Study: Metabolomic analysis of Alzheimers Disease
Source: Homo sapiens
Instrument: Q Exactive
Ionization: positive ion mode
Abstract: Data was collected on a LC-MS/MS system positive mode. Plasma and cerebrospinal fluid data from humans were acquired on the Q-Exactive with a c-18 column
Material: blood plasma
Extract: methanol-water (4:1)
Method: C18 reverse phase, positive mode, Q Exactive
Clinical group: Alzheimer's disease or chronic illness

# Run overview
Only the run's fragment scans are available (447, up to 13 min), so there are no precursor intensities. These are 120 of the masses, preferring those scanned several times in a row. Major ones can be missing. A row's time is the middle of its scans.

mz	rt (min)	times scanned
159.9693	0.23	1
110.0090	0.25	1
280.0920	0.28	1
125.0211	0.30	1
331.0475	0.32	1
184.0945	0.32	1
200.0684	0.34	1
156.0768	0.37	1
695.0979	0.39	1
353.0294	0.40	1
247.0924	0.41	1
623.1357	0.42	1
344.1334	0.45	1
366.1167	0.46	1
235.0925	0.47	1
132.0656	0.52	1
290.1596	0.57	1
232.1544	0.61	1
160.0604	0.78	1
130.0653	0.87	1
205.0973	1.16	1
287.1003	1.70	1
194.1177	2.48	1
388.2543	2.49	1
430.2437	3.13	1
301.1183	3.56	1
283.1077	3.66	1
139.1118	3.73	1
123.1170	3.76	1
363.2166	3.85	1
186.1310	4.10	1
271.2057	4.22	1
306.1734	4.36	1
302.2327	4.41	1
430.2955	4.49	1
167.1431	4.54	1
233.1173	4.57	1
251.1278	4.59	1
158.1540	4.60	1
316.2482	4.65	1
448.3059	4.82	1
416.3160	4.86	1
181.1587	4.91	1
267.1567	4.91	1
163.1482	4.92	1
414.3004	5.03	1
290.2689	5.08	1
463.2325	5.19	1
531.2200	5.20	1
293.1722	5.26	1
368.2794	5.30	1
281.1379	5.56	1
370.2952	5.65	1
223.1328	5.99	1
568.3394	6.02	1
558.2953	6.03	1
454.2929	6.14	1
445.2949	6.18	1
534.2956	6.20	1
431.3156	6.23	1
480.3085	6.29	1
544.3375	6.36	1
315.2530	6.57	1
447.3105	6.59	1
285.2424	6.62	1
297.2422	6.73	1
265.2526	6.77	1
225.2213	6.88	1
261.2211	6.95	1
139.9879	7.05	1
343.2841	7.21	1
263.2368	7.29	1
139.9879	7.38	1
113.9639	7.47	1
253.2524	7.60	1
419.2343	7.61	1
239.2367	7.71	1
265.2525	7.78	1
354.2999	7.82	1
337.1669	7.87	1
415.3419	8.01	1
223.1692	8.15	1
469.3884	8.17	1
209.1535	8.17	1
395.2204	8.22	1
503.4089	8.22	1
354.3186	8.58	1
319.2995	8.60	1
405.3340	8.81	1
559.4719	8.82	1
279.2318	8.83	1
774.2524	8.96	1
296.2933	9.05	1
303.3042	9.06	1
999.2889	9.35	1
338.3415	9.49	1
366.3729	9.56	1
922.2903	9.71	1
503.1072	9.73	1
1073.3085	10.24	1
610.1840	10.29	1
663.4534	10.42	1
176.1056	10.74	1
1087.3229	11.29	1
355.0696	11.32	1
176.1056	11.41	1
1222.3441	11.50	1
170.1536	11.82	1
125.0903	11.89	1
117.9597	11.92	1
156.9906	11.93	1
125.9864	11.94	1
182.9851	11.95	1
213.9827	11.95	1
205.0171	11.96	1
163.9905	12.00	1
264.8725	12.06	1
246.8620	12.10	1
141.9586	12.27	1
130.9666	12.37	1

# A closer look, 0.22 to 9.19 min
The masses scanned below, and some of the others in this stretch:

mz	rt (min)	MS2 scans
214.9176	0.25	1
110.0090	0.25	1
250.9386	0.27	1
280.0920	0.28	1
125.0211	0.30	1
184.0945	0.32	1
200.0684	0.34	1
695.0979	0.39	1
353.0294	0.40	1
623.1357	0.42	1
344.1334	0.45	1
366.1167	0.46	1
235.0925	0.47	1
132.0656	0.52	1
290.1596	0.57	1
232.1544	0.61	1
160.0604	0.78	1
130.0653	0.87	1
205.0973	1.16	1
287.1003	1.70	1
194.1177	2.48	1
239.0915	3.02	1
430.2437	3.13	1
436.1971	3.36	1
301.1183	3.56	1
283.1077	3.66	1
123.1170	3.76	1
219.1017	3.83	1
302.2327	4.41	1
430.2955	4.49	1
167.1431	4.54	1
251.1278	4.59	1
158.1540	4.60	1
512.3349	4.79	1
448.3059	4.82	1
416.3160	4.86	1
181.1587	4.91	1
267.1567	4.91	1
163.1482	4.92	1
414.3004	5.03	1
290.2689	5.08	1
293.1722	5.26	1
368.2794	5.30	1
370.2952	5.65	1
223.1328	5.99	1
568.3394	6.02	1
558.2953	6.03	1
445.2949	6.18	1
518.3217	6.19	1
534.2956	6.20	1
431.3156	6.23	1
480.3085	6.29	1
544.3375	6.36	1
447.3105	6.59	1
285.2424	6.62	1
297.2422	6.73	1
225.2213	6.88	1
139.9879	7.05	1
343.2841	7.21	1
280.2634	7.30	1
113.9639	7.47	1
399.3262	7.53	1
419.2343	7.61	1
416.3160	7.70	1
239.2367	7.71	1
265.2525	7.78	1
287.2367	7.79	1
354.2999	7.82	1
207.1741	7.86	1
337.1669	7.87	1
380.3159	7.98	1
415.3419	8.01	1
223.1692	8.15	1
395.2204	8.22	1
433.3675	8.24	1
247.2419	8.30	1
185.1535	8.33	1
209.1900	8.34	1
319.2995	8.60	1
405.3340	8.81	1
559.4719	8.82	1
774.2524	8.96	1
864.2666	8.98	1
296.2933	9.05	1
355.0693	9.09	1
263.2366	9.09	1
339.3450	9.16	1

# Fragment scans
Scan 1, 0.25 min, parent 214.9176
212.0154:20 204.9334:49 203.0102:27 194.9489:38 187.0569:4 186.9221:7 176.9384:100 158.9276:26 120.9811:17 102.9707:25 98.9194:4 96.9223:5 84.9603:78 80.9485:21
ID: Likely inorganic or metal-containing ion. Confidence 0.80.

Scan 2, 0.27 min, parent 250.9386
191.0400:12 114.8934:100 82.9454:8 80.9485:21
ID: Likely inorganic or metal-containing ion. Confidence 0.80.

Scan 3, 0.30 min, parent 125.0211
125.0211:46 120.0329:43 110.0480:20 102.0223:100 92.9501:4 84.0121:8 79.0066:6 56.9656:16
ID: Best ion formula, uncertain: C4H6NaO3+. May be an in-source fragment. Much of the strong signal is not assigned to this ion.

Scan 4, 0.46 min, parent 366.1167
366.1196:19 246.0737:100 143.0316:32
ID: Ion C15H21NNaO8+, likely [M+Na]+ of C15H21NO8; structure open. Confidence 0.89. Likely class: Carboxylic acids and derivatives. This ion alone may not settle the call.
Annotated peaks:
- 143.0316 = C4H8NaO4+
- 246.0737 = C11H13NNaO4+
- 366.1196 = C15H21NNaO8+ precursor

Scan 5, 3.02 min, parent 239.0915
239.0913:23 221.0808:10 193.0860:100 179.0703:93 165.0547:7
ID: Ion C12H15O5+, likely [M+H]+ of C12H14O5; structure open. Confidence 0.80.
Ranked candidates for C12H14O5 [M+H]+:
- 3-carboxy-4-methyl-5-propylene-2-furanpropanoic acid, CC=Cc1oc(CCC(=O)O)c(C(=O)O)c1C 37%
- 3,4-dimethyl-5-carboxyethyl-2-furanacrylic acid, Cc1c(C=CC(=O)O)oc(CCC(=O)O)c1C 5%
- not listed 58%
Annotated peaks:
- 165.0547 = C9H9O3+ (loss of C3H6O2)
- 179.0703 = C10H11O3+ (loss of C2H4O2)
- 193.0860 = C11H13O3+ (loss of CH2O2)
- 221.0808 = C12H13O4+ (loss of H2O)
- 239.0913 = C12H15O5+ precursor

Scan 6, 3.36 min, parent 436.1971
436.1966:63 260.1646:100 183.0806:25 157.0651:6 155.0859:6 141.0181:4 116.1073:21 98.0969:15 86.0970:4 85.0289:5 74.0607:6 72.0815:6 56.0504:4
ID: Likely Propranolol glucuronide, CC(C)NCC(COc1cccc2ccccc12)OC1OC(C(=O)O)C(O)C(O)C1O or a close isomer (C22H29NO8, [M+H]+). Confidence 0.73.
Annotated peaks:
- 56.0504 = C3H6N+
- 72.0815 = C4H10N+
- 74.0607 = C3H8NO+
- 85.0289 = C4H5O2+
- 86.0970 = C5H12N+
- 98.0969 = C6H12N+
- 116.1073 = C6H14NO+
- 141.0181 = C6H5O4+
- 155.0859 = C12H11+
- 157.0651 = C11H9O+
- 183.0806 = C13H11O+
- 260.1646 = C16H22NO2+
- 436.1966 = C22H30NO8+ precursor

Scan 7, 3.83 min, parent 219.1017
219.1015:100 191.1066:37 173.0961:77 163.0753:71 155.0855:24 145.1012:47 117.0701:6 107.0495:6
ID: Composition C13H15O3+; not identified further. Confidence 1.00.
Annotated peaks:
- 107.0495 = C7H7O+
- 117.0701 = C9H9+
- 145.1012 = C11H13+ (loss of C2H2O3)
- 155.0855 = C12H11+ (loss of CH2O2 + H2O)
- 163.0753 = C10H11O2+ (loss of C3H4O)
- 173.0961 = C12H13O+ (loss of CH2O2)
- 191.1066 = C12H15O2+ (loss of CO)
- 219.1015 = C13H15O3+ precursor

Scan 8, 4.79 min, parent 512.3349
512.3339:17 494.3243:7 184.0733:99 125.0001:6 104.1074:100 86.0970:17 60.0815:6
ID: A weak lead: LPC 16:0;O, C24H50NO8P, [M+H]+. Confidence 0.99.
Annotated peaks:
- 60.0815 = C3H10N+
- 86.0970 = C5H12N+
- 104.1074 = C5H14NO+
- 125.0001 = C2H6O4P+
- 184.0733 = C5H15NO4P+
- 494.3243 = C24H49NO7P+ (loss of H2O)
- 512.3339 = C24H51NO8P+ precursor

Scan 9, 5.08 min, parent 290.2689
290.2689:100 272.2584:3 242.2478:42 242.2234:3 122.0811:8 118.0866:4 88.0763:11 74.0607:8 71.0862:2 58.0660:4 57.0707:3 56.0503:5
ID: Ion C16H36NO3+, likely [M+H]+ of C16H35NO3; structure open. Confidence 0.89.
Ranked candidates for C16H35NO3 [M+H]+:
- N,N-bis(2-hydroxyethyl)dodecan-1-amine oxide, CCCCCCCCCCCC[N+]([O-])(CCO)CCO 49%
- not listed 51%
Annotated peaks:
- 56.0503 = C3H6N+
- 57.0707 = C4H9+
- 58.0660 = C3H8N+
- 71.0862 = C5H11+
- 74.0607 = C3H8NO+
- 88.0763 = C4H10NO+
- 118.0866 = C5H12NO2+
- 122.0811 = C4H12NO3+
- 242.2478 = C15H32NO+ (loss of CH4O2)
- 272.2584 = C16H34NO2+ (loss of H2O)
- 290.2689 = C16H36NO3+ precursor

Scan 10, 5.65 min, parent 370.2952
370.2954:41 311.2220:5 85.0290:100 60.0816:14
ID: Ion C21H40NO4+, likely [M]+ of C21H40NO4; structure open. Confidence 0.89.
Annotated peaks:
- 60.0816 = C3H10N+
- 85.0290 = C4H5O2+
- 311.2220 = C18H31O4+ (loss of C3H9N)
- 370.2954 = C21H40NO4+ precursor

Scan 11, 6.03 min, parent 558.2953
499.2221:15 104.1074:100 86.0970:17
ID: A weak lead: LPC 18:2, C26H50NO7P, [M+K]+. Confidence 0.58.
Annotated peaks:
- 86.0970 = C5H12N+
- 104.1074 = C5H14NO+

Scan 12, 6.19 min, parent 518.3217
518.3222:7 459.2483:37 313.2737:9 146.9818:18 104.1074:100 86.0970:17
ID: C24H50NO7P, seen as [M+Na]+: LPC 16:0.
Annotated peaks:
- 86.0970 = C5H12N+
- 104.1074 = C5H14NO+
- 146.9818 = C2H5NaO4P+
- 518.3222 = C24H50NNaO7P+ precursor

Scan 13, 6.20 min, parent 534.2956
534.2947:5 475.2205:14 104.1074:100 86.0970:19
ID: Comes out with scan 12, and the two masses fit one molecule, C24H50NO7P, as [M+Na]+ there and [M+K]+ here. Likely the lipid LPC 16:0 (C24H50NO7P, [M+K]+). Confidence 0.82.
Annotated peaks:
- 86.0970 = C5H12N+
- 104.1074 = C5H14NO+
- 534.2947 = C24H50KNO7P+ precursor

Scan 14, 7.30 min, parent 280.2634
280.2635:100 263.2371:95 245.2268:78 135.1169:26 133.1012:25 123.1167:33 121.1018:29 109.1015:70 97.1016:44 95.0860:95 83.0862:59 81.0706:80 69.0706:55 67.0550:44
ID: A weak lead: FA 18:2 amide, C18H33NO, [M+H]+. Confidence 0.51.
Annotated peaks:
- 67.0550 = C5H7+
- 69.0706 = C5H9+
- 81.0706 = C6H9+
- 83.0862 = C6H11+
- 95.0860 = C7H11+
- 97.1016 = C7H13+
- 109.1015 = C8H13+
- 121.1018 = C9H13+
- 123.1167 = C9H15+
- 133.1012 = C10H13+
- 135.1169 = C10H15+
- 245.2268 = C18H29+ (loss of H2O + NH3)
- 263.2371 = C18H31O+ (loss of NH3)
- 280.2635 = C18H34NO+ precursor

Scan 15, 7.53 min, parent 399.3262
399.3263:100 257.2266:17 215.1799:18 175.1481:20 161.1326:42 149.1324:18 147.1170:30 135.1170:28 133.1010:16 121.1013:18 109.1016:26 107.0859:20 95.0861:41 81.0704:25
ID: Ion C27H43O2+, likely [M+H-2H2O]+ of C27H46O4; structure open. Confidence 0.75.
Ranked candidates:
- 3beta,7beta-Dihydroxy-5beta-cholestan-26-oic acid, CC(CCCC(C)C1CCC2C3C(O)CC4CC(O)CCC4(C)C3CCC12C)C(=O)O as [M+H-2H2O]+ 21%
- 3-hydroxy-5-cholestenoic acid, CC(CCCC(C)C1CCC2C3CC=C4CC(O)CCC4(C)C3CCC12C)C(=O)O as [M+H-H2O]+ 20%
- not listed 59%
Annotated peaks:
- 81.0704 = C6H9+
- 95.0861 = C7H11+
- 107.0859 = C8H11+
- 109.1016 = C8H13+
- 121.1013 = C9H13+
- 133.1010 = C10H13+
- 135.1170 = C10H15+
- 147.1170 = C11H15+
- 149.1324 = C11H17+
- 161.1326 = C12H17+
- 175.1481 = C13H19+
- 215.1799 = C16H23+
- 257.2266 = C19H29+
- 399.3263 = C27H43O2+ precursor

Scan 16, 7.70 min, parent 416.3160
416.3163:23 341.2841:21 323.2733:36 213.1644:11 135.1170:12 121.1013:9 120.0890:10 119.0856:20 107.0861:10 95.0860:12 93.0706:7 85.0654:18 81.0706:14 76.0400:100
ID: [M+H-H2O]+ of C26H43NO4, probably Glycolithocholic acid, CC(CCC(=O)NCC(=O)O)C1CCC2C3CCC4CC(O)CCC4(C)C3CCC12C. Confidence 0.79. Likely class: Steroids and steroid derivatives.
Ranked candidates for C26H43NO4 [M+H-H2O]+:
- Glycolithocholic acid, CC(CCC(=O)NCC(=O)O)C1CCC2C3CCC4CC(O)CCC4(C)C3CCC12C 79%
- not listed 21%
Annotated peaks:
- 76.0400 = C2H6NO2+
- 81.0706 = C6H9+
- 85.0654 = C5H9O+
- 93.0706 = C7H9+
- 95.0860 = C7H11+
- 107.0861 = C8H11+
- 119.0856 = C9H11+
- 121.1013 = C9H13+
- 135.1170 = C10H15+
- 213.1644 = C16H21+
- 341.2841 = C24H37O+ (loss of C2H5NO2)
- 416.3163 = C26H42NO3+ precursor

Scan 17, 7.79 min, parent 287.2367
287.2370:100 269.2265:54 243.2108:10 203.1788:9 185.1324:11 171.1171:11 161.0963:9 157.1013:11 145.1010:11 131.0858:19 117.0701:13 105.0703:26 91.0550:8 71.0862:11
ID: Ion C20H31O+, likely [M+H-H2O]+ of C20H32O2; structure open. Confidence 0.86.
Annotated peaks:
- 71.0862 = C5H11+
- 91.0550 = C7H7+
- 105.0703 = C8H9+
- 117.0701 = C9H9+
- 131.0858 = C10H11+
- 145.1010 = C11H13+
- 157.1013 = C12H13+
- 161.0963 = C11H13O+
- 171.1171 = C13H15+
- 185.1324 = C14H17+
- 243.2108 = C18H27+ (loss of C2H4O)
- 269.2265 = C20H29+ (loss of H2O)
- 287.2370 = C20H31O+ precursor

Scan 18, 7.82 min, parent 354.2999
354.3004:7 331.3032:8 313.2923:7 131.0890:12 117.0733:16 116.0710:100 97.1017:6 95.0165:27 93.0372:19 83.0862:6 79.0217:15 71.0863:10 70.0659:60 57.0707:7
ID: Tentatively N-Palmitoyl proline, CCCCCCCCCCCCCCCC(=O)N1CCCC1C(=O)O or a related isomer (C21H39NO3, [M+H]+). Confidence 0.59.
Annotated peaks:
- 57.0707 = C4H9+
- 70.0659 = C4H8N+
- 71.0863 = C5H11+
- 83.0862 = C6H11+
- 97.1017 = C7H13+
- 116.0710 = C5H10NO2+
- 354.3004 = C21H40NO3+ precursor

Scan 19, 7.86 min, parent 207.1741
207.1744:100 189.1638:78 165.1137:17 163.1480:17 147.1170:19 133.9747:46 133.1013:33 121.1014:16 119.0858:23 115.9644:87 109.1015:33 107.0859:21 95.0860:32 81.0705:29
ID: Ion C14H23O+, likely [M+H]+ of C14H22O; structure open. Confidence 0.88.
Annotated peaks:
- 81.0705 = C6H9+
- 95.0860 = C7H11+
- 107.0859 = C8H11+
- 109.1015 = C8H13+ (loss of C6H10O)
- 119.0858 = C9H11+ (loss of C5H12O)
- 121.1014 = C9H13+ (loss of C5H10O)
- 133.1013 = C10H13+ (loss of C4H10O)
- 147.1170 = C11H15+ (loss of C3H8O)
- 163.1480 = C12H19+ (loss of C2H4O)
- 189.1638 = C14H21+ (loss of H2O)
- 207.1744 = C14H23O+ precursor

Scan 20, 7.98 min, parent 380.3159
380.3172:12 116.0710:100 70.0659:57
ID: A weak lead: FA 18:2 amide of valine, C23H41NO3, [M+H]+. Confidence 0.59.
Annotated peaks:
- 70.0659 = C4H8N+
- 116.0710 = C5H10NO2+
- 380.3172 = C23H42NO3+ precursor

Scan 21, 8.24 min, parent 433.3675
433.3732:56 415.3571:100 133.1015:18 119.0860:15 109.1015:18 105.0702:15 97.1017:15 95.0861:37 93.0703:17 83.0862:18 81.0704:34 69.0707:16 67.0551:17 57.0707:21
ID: Small ions: 133.1015 C10H13+, 119.0860 C9H11+, 109.1015 C8H13+, 105.0702 C8H9+, 97.1017 C7H13+, 95.0861 C7H11+, 93.0703 C7H9+, 83.0862 C6H11+, 81.0704 C6H9+.

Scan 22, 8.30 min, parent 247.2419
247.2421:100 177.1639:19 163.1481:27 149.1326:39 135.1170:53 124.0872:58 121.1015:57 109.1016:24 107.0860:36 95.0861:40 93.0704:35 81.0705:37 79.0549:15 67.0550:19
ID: Composition C18H31+; not identified further. Confidence 1.00.
Annotated peaks:
- 67.0550 = C5H7+
- 79.0549 = C6H7+
- 81.0705 = C6H9+
- 93.0704 = C7H9+
- 95.0861 = C7H11+
- 107.0860 = C8H11+
- 109.1016 = C8H13+
- 121.1015 = C9H13+
- 135.1170 = C10H15+
- 149.1326 = C11H17+ (loss of C7H14)
- 163.1481 = C12H19+ (loss of C6H12)
- 177.1639 = C13H21+ (loss of C5H10)
- 247.2421 = C18H31+ precursor

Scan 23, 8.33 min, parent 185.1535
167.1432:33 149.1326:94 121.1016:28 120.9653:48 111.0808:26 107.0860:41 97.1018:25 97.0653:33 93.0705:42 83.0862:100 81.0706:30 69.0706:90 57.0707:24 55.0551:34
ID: Likely delta-Undecalactone, CCCCCCC1CCCC(=O)O1 or a close isomer (C11H20O2, [M+H]+). Confidence 0.79.
Ranked candidates:
- delta-Undecalactone, CCCCCCC1CCCC(=O)O1 as [M+H]+ 31%
- 11-hydroxyundecanoic acid, O=C(O)CCCCCCCCCCO as [M+H-H2O]+ 6%
- CCCCCCC1(C)CCC(=O)O1 as [M+H]+ 4%
- not listed 59%
Annotated peaks:
- 55.0551 = C4H7+
- 57.0707 = C4H9+
- 69.0706 = C5H9+
- 81.0706 = C6H9+
- 83.0862 = C6H11+
- 93.0705 = C7H9+
- 97.0653 = C6H9O+ (loss of C5H12O)
- 97.1018 = C7H13+ (loss of C4H8O2)
- 107.0860 = C8H11+
- 111.0808 = C7H11O+ (loss of C4H10O)
- 121.1016 = C9H13+
- 149.1326 = C11H17+ (loss of 2 H2O)
- 167.1432 = C11H19O+ (loss of H2O)

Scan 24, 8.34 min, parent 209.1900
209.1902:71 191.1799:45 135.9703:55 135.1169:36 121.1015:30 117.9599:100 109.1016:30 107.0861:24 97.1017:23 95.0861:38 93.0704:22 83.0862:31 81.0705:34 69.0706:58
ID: Composition C14H25O+; not identified further. Confidence 1.00.
Annotated peaks:
- 69.0706 = C5H9+
- 81.0705 = C6H9+
- 83.0862 = C6H11+
- 93.0704 = C7H9+
- 95.0861 = C7H11+
- 97.1017 = C7H13+
- 107.0861 = C8H11+
- 109.1016 = C8H13+
- 121.1015 = C9H13+ (loss of C5H12O)
- 135.1169 = C10H15+ (loss of C4H10O)
- 191.1799 = C14H23+ (loss of H2O)
- 209.1902 = C14H25O+ precursor

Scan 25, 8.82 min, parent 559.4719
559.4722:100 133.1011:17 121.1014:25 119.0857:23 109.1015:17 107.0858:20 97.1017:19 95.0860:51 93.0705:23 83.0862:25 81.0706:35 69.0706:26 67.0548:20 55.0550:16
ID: Best ion formula, uncertain: C36H63O4+. This ion alone may not settle the call. Confidence 0.87.
Annotated peaks:
- 55.0550 = C4H7+
- 67.0548 = C5H7+
- 69.0706 = C5H9+
- 81.0706 = C6H9+
- 83.0862 = C6H11+
- 93.0705 = C7H9+
- 95.0860 = C7H11+
- 97.1017 = C7H13+
- 107.0858 = C8H11+
- 109.1015 = C8H13+
- 119.0857 = C9H11+
- 121.1014 = C9H13+
- 133.1011 = C10H13+
- 559.4722 = C36H63O4+ precursor

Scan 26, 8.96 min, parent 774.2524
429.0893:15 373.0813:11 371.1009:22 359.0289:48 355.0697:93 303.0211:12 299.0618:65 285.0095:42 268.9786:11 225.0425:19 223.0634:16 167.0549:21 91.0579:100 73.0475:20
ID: Likely siloxane background ion. Confidence 0.95.

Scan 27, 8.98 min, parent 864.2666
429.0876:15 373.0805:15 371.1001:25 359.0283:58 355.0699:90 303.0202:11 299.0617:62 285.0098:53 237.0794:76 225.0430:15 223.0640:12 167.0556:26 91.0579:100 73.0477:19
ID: Likely siloxane background ion. Confidence 0.95.

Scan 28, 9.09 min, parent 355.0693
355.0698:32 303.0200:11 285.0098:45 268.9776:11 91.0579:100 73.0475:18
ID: Likely siloxane background ion. Confidence 0.95.

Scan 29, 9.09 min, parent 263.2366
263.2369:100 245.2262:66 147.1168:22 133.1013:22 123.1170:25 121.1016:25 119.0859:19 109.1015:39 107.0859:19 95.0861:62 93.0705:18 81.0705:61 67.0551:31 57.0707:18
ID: Composition C18H31O+; not identified further. Confidence 1.00. Likely class: Fatty Acyls.
Annotated peaks:
- 57.0707 = C4H9+
- 67.0551 = C5H7+
- 81.0705 = C6H9+
- 93.0705 = C7H9+
- 95.0861 = C7H11+
- 107.0859 = C8H11+
- 109.1015 = C8H13+
- 119.0859 = C9H11+
- 121.1016 = C9H13+
- 123.1170 = C9H15+
- 133.1013 = C10H13+
- 147.1168 = C11H15+
- 245.2262 = C18H29+ (loss of H2O)
- 263.2369 = C18H31O+ precursor

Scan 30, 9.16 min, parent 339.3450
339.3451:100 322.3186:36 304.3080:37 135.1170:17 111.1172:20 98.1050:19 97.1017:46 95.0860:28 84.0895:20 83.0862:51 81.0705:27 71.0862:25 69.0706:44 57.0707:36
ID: A weak lead: FA 22:1 amide, C22H43NO, [M+H]+. What was isolated is the M+1 isotope of that ion. Confidence 0.91.

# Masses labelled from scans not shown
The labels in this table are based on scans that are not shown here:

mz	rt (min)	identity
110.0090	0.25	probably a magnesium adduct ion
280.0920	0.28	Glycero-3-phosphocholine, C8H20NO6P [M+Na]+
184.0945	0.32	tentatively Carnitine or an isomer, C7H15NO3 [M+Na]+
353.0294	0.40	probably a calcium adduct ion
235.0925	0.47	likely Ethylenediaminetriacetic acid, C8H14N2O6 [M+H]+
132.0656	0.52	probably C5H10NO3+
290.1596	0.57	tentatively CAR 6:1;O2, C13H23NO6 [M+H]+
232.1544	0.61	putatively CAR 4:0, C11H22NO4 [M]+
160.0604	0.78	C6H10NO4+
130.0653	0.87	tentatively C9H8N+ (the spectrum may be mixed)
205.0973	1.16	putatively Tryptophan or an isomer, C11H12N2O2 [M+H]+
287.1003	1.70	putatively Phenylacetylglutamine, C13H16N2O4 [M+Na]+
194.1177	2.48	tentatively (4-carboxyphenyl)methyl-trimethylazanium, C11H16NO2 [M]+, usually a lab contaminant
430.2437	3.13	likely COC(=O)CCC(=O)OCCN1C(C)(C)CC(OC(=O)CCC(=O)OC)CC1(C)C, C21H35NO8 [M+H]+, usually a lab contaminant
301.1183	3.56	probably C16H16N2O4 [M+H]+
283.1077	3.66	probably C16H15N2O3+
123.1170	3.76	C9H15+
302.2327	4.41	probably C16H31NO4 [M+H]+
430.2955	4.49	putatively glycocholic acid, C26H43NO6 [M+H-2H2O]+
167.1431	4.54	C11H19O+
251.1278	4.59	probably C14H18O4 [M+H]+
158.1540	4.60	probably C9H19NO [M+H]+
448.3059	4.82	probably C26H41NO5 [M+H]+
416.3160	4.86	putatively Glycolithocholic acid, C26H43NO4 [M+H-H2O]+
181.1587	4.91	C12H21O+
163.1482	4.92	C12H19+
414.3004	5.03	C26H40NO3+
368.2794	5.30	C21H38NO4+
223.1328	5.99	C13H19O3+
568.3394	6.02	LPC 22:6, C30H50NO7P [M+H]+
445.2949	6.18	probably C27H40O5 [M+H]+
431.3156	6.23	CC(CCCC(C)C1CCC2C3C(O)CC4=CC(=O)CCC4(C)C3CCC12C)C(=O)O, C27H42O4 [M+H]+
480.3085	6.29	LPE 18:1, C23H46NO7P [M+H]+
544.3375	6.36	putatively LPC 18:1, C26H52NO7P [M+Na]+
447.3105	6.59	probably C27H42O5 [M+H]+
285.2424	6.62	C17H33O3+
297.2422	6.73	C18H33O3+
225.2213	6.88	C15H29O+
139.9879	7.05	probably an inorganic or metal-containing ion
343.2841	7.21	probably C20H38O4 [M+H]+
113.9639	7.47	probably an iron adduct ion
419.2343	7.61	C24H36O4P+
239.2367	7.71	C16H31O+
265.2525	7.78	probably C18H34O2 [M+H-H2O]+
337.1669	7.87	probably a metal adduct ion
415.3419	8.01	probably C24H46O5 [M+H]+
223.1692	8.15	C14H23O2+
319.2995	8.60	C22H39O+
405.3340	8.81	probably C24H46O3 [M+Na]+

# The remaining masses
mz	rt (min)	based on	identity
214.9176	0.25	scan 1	probably an inorganic or metal-containing ion
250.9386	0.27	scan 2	probably an inorganic or metal-containing ion
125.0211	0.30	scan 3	tentatively C4H6NaO3+ (the spectrum may be mixed)
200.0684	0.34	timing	probably [M+K]+ of the molecule that gives 184.0945 (tentatively Carnitine or an isomer)
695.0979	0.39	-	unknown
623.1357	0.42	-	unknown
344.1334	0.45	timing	probably [M+H]+ of the molecule that gives 366.1167 (C15H21NO8)
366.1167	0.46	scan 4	probably C15H21NO8 [M+Na]+
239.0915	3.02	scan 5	probably C12H14O5 [M+H]+
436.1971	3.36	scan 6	likely Propranolol glucuronide or an isomer, C22H29NO8 [M+H]+
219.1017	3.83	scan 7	C13H15O3+
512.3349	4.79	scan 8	tentatively LPC 16:0;O, C24H50NO8P [M+H]+
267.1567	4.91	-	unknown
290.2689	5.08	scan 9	probably C16H35NO3 [M+H]+
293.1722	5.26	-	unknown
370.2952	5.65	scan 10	probably C21H40NO4 [M]+
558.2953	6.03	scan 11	tentatively LPC 18:2, C26H50NO7P [M+K]+
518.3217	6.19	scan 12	putatively LPC 16:0, C24H50NO7P [M+Na]+
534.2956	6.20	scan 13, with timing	probably [M+K]+ of the molecule that gives 518.3217 (putatively LPC 16:0)
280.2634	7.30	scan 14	tentatively FA 18:2 amide, C18H33NO [M+H]+
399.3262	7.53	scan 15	probably C27H46O4 [M+H-2H2O]+
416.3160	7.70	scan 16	likely Glycolithocholic acid, C26H43NO4 [M+H-H2O]+
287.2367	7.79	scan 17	probably C20H32O2 [M+H-H2O]+
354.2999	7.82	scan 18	tentatively N-Palmitoyl proline or an isomer, C21H39NO3 [M+H]+
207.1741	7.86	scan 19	probably C14H22O [M+H]+
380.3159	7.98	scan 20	tentatively FA 18:2 amide of valine, C23H41NO3 [M+H]+
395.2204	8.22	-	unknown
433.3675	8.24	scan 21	unknown
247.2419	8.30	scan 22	C18H31+
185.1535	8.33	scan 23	likely delta-Undecalactone or an isomer, C11H20O2 [M+H]+
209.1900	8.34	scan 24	C14H25O+
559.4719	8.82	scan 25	tentatively C36H63O4+
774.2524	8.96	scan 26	probably a siloxane background ion
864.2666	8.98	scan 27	probably a siloxane background ion
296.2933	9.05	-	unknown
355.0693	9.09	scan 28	probably a siloxane background ion
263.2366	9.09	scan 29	C18H31O+
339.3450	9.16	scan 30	perhaps an isotope peak of C22H44NO+

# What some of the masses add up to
- At 0.32 min, 2 masses probably come from one molecule, tentatively Carnitine or an isomer (C7H15NO3): 184.0945 [M+Na]+ and 200.0684 [M+K]+.
- At 0.46 min, 2 masses probably come from one molecule, C15H21NO8: 366.1167 [M+Na]+ and 344.1334 [M+H]+.
- At 6.19 min, 2 masses probably come from one molecule, putatively LPC 16:0 (C24H50NO7P): 518.3217 [M+Na]+ and 534.2956 [M+K]+.